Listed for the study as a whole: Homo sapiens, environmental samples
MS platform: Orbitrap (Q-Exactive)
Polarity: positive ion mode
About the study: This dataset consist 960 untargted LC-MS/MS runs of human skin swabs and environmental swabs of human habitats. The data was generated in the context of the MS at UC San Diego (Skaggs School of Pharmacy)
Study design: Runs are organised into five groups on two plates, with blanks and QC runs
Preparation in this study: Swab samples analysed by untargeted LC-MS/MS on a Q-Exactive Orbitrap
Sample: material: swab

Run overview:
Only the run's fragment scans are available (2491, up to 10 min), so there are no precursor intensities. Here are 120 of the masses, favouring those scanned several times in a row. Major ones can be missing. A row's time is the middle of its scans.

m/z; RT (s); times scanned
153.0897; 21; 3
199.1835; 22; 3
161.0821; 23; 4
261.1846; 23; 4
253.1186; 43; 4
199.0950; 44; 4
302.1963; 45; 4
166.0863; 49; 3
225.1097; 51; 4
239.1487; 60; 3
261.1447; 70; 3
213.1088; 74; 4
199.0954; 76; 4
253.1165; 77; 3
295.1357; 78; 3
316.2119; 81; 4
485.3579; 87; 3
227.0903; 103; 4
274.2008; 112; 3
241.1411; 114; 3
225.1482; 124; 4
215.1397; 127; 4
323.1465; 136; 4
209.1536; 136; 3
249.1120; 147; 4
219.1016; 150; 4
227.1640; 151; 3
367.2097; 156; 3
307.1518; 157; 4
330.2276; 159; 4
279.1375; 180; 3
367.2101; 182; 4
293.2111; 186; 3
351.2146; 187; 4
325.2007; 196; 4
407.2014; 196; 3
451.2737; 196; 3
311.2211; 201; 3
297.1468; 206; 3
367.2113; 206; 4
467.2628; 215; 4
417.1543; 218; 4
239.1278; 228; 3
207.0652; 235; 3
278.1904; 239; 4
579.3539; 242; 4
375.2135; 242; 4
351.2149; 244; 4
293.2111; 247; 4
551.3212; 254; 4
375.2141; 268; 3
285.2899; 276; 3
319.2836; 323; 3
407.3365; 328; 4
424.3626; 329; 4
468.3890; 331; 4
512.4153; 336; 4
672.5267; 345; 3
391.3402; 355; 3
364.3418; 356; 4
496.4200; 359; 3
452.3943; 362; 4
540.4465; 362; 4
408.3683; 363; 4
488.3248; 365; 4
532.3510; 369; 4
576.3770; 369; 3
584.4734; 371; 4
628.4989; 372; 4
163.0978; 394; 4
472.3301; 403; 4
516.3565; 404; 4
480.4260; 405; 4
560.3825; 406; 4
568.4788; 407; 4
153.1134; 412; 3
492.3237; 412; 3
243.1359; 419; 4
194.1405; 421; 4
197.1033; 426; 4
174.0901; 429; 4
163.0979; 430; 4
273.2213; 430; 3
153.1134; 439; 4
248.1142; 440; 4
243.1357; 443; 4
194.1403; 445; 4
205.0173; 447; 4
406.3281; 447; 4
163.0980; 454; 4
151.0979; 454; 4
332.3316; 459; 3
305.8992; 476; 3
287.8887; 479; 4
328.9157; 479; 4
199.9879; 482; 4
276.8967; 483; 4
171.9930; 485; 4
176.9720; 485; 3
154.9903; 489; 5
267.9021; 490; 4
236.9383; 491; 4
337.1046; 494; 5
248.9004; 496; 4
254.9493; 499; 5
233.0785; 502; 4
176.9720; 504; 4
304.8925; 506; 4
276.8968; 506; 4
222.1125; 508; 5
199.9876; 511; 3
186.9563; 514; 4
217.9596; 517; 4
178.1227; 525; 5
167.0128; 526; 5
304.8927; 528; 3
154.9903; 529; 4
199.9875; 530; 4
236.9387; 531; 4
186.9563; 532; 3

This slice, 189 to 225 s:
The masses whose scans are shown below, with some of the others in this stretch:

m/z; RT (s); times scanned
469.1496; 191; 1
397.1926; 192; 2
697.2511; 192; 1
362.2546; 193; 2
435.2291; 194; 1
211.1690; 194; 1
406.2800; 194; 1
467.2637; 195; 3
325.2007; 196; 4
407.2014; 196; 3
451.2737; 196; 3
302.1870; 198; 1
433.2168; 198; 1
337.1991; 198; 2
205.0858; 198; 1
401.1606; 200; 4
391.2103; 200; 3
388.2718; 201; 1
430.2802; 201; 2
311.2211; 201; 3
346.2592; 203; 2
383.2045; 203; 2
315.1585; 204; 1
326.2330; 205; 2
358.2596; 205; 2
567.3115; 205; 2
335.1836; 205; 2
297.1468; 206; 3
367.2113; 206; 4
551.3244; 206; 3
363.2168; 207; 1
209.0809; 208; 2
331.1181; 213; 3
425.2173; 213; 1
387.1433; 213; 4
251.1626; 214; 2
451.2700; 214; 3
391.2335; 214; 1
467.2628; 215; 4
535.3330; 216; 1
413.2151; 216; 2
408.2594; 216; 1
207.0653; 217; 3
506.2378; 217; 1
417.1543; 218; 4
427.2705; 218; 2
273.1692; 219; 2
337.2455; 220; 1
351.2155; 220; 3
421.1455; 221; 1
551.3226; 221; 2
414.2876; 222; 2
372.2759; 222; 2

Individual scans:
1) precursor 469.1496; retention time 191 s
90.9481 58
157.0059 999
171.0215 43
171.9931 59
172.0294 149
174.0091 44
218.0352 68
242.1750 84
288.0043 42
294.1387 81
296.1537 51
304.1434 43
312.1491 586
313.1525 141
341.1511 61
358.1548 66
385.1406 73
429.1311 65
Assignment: Probably not a sample metabolite as such: iron adduct ion, FeC16H34N4O6Cl+.

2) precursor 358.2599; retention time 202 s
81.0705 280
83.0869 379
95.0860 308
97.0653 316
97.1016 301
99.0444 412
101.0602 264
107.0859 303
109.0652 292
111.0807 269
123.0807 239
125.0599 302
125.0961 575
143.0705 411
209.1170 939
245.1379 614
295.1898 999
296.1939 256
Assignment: Best ion formula, uncertain: C19H36NO5+. A better scan would help confirm this.
Peak assignments:
81.0705 C6H9+
95.0860 C7H11+
97.0653 C6H9O+
97.1016 C7H13+
99.0444 C5H7O2+
101.0602 C5H9O2+
107.0859 C8H11+
109.0652 C7H9O+
111.0807 C7H11O+
123.0807 C8H11O+
125.0599 C7H9O2+
125.0961 C8H13O+
143.0705 C7H11O3+
245.1379 C12H21O5+
295.1898 C17H27O4+

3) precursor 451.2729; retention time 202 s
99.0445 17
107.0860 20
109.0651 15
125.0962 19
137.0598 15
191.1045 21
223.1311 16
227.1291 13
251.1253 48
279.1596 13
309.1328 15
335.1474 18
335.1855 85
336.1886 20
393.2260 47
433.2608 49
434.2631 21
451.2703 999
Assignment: Fragments with one fitting formula: 125.0962 C8H13O+, 109.0651 C7H9O+, 107.0860 C8H11+, 99.0445 C5H7O2+.

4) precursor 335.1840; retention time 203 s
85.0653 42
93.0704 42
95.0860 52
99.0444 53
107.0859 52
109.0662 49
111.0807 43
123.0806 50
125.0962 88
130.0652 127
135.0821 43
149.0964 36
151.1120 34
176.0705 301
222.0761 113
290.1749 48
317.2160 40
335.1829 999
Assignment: Best ion formula, uncertain: C17H28NaO5+. A better scan would help confirm this.

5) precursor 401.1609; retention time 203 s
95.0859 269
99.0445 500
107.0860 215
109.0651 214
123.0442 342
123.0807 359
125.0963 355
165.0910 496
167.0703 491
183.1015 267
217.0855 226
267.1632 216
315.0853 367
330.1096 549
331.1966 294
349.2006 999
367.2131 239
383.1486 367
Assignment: Best ion formula, uncertain: C22H25O7+.
Peak assignments:
95.0859 C7H11+
99.0445 C5H7O2+
107.0860 C8H11+
109.0651 C7H9O+
123.0442 C7H7O2+
123.0807 C8H11O+
125.0963 C8H13O+
165.0910 C10H13O2+
167.0703 C9H11O3+
183.1015 C10H15O3+
217.0855 C13H13O3+
315.0853 C17H15O6+
330.1096 C18H18O6+•
383.1486 C22H23O6+

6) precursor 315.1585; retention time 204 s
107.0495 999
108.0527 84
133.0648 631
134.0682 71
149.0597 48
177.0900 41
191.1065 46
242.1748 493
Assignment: [M+H]+ of C19H22O4; probably Platyphyllonol, O=C(CCc1ccc(O)cc1)CC(O)CCc1ccc(O)cc1 or a near isomer.
Peak assignments:
107.0495 C7H7O+
133.0648 C9H9O+
149.0597 C9H9O2+
191.1065 C12H15O2+
Possible structures for C19H22O4 [M+H]+ (probability):
Platyphyllonol, O=C(CCc1ccc(O)cc1)CC(O)CCc1ccc(O)cc1 (49%)
something else (51%)

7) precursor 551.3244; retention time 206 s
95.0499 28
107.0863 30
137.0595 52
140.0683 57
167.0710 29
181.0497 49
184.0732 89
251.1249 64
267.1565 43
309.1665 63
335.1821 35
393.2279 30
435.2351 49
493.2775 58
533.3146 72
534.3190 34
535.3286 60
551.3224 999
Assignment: Losses from the precursor: H2O to 533.3146. Fragments with one fitting formula: 167.0710 C9H11O3+, 107.0863 C8H11+, 95.0499 C6H7O+.

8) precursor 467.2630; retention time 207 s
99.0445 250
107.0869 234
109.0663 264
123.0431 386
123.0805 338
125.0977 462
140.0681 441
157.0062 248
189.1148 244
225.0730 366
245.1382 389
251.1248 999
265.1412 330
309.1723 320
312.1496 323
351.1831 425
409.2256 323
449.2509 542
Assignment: Fragments with one fitting formula: 123.0805 C8H11O+, 99.0445 C5H7O2+.

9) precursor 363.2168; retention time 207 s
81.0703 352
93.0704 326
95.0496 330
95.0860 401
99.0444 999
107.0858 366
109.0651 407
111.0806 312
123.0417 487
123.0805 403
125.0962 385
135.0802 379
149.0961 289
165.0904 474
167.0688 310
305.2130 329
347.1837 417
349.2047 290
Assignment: The ion is C21H31O5+.
Peak assignments:
81.0703 C6H9+
93.0704 C7H9+
95.0496 C6H7O+
95.0860 C7H11+
99.0444 C5H7O2+
107.0858 C8H11+
109.0651 C7H9O+
111.0806 C7H11O+
123.0805 C8H11O+
125.0962 C8H13O+
135.0802 C9H11O+
149.0961 C10H13O+
165.0904 C10H13O2+

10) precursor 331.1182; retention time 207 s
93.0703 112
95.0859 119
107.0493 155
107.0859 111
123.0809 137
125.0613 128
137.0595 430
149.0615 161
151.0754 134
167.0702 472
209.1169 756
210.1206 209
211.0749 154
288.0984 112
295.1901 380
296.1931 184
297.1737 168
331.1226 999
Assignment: Ranked ion formulas (unconfirmed): C18H19O6+, score 0.69. If right, neutral C18H18O6, [M+H]+. Assuming C18H19O6+: fragments: 211.0749 C14H11O2+, 167.0702 C9H11O3+, 151.0754 C9H11O2+, 137.0595 C8H9O2+, 123.0809 C8H11O+, 107.0859 C8H11+, 107.0493 C7H7O+, 95.0859 C7H11+, 93.0703 C7H9+.

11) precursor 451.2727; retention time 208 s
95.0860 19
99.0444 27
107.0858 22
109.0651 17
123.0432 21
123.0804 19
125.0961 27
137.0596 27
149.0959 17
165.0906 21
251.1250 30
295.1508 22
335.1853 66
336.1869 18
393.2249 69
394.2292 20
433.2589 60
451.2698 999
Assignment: Fragments with one fitting formula: 125.0961 C8H13O+, 109.0651 C7H9O+, 107.0858 C8H11+, 99.0444 C5H7O2+, 95.0860 C7H11+.

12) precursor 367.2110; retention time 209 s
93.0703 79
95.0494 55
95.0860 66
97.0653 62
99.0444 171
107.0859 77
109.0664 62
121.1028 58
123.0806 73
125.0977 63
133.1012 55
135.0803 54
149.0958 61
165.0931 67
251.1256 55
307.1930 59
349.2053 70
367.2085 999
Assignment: Fragments with one fitting formula: 133.1012 C10H13+, 123.0806 C8H11O+, 107.0859 C8H11+, 99.0444 C5H7O2+, 97.0653 C6H9O+, 95.0860 C7H11+, 95.0494 C6H7O+, 93.0703 C7H9+.

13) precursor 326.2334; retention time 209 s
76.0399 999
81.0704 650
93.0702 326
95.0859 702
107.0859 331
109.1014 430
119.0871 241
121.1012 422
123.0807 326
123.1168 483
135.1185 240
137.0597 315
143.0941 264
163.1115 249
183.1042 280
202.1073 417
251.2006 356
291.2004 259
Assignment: Tentatively the lipid FA 16:2;O amide of glycine (C18H31NO4, [M+H]+).
Peak assignments:
76.0399 C2H6NO2+
81.0704 C6H9+
93.0702 C7H9+
95.0859 C7H11+
107.0859 C8H11+
109.1014 C8H13+
121.1012 C9H13+
123.0807 C8H11O+
123.1168 C9H15+
137.0597 C8H9O2+
163.1115 C11H15O+
202.1073 C9H16NO4+
251.2006 C16H27O2+

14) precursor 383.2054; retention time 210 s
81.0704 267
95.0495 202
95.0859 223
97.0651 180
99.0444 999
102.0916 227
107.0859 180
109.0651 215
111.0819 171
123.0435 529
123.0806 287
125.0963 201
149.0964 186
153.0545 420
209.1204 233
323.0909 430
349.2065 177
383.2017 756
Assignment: Fragments with one fitting formula: 149.0964 C10H13O+, 125.0963 C8H13O+, 123.0806 C8H11O+, 109.0651 C7H9O+, 107.0859 C8H11+, 102.0916 C5H12NO+, 99.0444 C5H7O2+, 97.0651 C6H9O+, 95.0859 C7H11+, 95.0495 C6H7O+, 81.0704 C6H9+.

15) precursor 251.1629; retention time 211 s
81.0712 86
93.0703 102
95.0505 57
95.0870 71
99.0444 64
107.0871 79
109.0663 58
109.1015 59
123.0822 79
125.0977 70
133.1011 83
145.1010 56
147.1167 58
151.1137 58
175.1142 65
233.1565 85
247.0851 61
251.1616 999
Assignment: Fragments with one fitting formula: 147.1167 C11H15+, 145.1010 C11H13+, 133.1011 C10H13+, 109.1015 C8H13+, 99.0444 C5H7O2+, 93.0703 C7H9+.

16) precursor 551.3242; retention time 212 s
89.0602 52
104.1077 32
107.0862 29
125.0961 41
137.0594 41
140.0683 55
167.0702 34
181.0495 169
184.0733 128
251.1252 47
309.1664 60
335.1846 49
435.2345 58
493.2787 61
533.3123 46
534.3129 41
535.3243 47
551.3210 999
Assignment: Fragments with one fitting formula: 107.0862 C8H11+, 104.1077 C5H14NO+, 89.0602 C4H9O2+. Often a marker: 104.1077 (choline), 89.0602 (polyethylene glycol unit); isomers are possible.

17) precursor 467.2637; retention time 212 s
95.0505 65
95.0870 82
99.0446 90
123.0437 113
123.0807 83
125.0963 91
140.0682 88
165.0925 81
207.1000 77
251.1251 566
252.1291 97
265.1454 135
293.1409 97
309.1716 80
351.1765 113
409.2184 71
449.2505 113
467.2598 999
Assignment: Best ion formula, uncertain: C23H40NaO8+. A better scan would help confirm this.
Peak assignments:
99.0446 C5H7O2+
123.0437 C7H7O2+
123.0807 C8H11O+
125.0963 C8H13O+
207.1000 C10H16NaO3+
251.1251 C12H20NaO4+
351.1765 C17H28NaO6+
409.2184 C20H34NaO7+
449.2505 C23H38NaO7+
467.2598 C23H40NaO8+ (precursor)

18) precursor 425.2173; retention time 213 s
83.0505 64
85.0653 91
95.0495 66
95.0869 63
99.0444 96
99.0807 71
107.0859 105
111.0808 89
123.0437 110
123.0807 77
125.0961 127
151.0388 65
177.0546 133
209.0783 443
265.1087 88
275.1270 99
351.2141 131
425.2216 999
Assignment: Fragments with one fitting formula: 125.0961 C8H13O+, 123.0807 C8H11O+, 111.0808 C7H11O+, 107.0859 C8H11+, 99.0807 C6H11O+, 99.0444 C5H7O2+, 95.0495 C6H7O+, 85.0653 C5H9O+.

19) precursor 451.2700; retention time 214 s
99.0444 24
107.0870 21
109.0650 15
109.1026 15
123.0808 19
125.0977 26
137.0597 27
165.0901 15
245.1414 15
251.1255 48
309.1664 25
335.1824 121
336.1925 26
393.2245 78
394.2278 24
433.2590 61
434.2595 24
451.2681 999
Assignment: Losses from the precursor: H2O to 433.2590. Fragments with one fitting formula: 123.0808 C8H11O+, 109.0650 C7H9O+, 99.0444 C5H7O2+.

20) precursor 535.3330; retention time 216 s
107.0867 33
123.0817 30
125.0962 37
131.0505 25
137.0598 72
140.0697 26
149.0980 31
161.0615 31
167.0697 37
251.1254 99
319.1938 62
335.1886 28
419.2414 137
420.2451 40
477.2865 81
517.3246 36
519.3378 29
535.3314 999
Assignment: Losses from the precursor: H2O to 517.3246. Fragments with one fitting formula: 125.0962 C8H13O+.

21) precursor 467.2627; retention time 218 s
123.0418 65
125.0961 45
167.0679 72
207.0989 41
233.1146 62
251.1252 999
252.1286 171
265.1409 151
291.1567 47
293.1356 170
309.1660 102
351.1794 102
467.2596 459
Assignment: Best ion formula, uncertain: C25H39O8+. A better scan would help confirm this. Much of the strong signal is not assigned to this ion.

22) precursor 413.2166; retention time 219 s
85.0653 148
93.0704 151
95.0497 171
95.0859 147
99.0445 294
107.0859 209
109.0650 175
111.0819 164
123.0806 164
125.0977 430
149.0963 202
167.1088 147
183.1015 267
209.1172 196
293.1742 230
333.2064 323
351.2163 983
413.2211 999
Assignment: Fragments with one fitting formula: 149.0963 C10H13O+, 123.0806 C8H11O+, 109.0650 C7H9O+, 107.0859 C8H11+, 99.0445 C5H7O2+, 95.0859 C7H11+, 95.0497 C6H7O+, 93.0704 C7H9+, 85.0653 C5H9O+.

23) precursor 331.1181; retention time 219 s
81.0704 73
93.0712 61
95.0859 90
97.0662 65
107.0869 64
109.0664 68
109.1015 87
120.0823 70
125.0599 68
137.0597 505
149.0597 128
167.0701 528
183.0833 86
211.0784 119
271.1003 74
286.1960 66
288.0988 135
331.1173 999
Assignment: Fragments with one fitting formula: 125.0599 C7H9O2+, 109.1015 C8H13+, 95.0859 C7H11+, 81.0704 C6H9+.

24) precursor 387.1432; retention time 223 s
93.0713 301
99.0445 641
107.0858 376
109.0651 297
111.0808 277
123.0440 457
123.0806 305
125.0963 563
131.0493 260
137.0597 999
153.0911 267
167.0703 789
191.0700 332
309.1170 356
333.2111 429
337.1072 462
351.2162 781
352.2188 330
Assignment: Fragments with one fitting formula: 125.0963 C8H13O+, 123.0806 C8H11O+, 111.0808 C7H11O+, 109.0651 C7H9O+, 107.0858 C8H11+, 99.0445 C5H7O2+.

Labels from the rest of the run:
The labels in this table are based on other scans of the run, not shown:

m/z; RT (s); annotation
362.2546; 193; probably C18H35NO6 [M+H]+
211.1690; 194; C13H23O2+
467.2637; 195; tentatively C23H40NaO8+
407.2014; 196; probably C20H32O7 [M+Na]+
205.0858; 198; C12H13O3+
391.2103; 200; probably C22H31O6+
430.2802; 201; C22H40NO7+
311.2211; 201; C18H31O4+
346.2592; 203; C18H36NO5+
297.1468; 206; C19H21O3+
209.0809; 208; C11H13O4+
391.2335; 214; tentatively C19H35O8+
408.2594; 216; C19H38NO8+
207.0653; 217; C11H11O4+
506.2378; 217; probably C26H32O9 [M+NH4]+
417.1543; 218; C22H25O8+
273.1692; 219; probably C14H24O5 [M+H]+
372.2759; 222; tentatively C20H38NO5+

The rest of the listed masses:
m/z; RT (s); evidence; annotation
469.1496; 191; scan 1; probably an iron adduct ion
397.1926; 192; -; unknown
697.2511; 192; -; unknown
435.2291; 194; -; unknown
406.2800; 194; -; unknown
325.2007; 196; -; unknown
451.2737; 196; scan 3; unknown
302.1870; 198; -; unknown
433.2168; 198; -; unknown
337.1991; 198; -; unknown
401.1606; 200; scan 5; tentatively C22H25O7+
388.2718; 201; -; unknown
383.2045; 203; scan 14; unknown
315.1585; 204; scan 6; likely Platyphyllonol or an isomer, C19H22O4 [M+H]+
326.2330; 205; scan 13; tentatively FA 16:2;O amide of glycine, C18H31NO4 [M+H]+
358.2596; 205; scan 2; tentatively C19H36NO5+
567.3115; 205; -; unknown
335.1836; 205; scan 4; tentatively C17H28NaO5+
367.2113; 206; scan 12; unknown
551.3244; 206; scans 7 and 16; unknown
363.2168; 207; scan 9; C21H31O5+
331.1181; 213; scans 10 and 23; unknown
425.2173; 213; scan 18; unknown
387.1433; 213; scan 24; unknown
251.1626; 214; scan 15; unknown
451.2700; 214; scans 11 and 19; unknown
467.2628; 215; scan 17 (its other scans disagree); tentatively C23H40NaO8+
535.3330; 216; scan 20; unknown
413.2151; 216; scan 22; unknown
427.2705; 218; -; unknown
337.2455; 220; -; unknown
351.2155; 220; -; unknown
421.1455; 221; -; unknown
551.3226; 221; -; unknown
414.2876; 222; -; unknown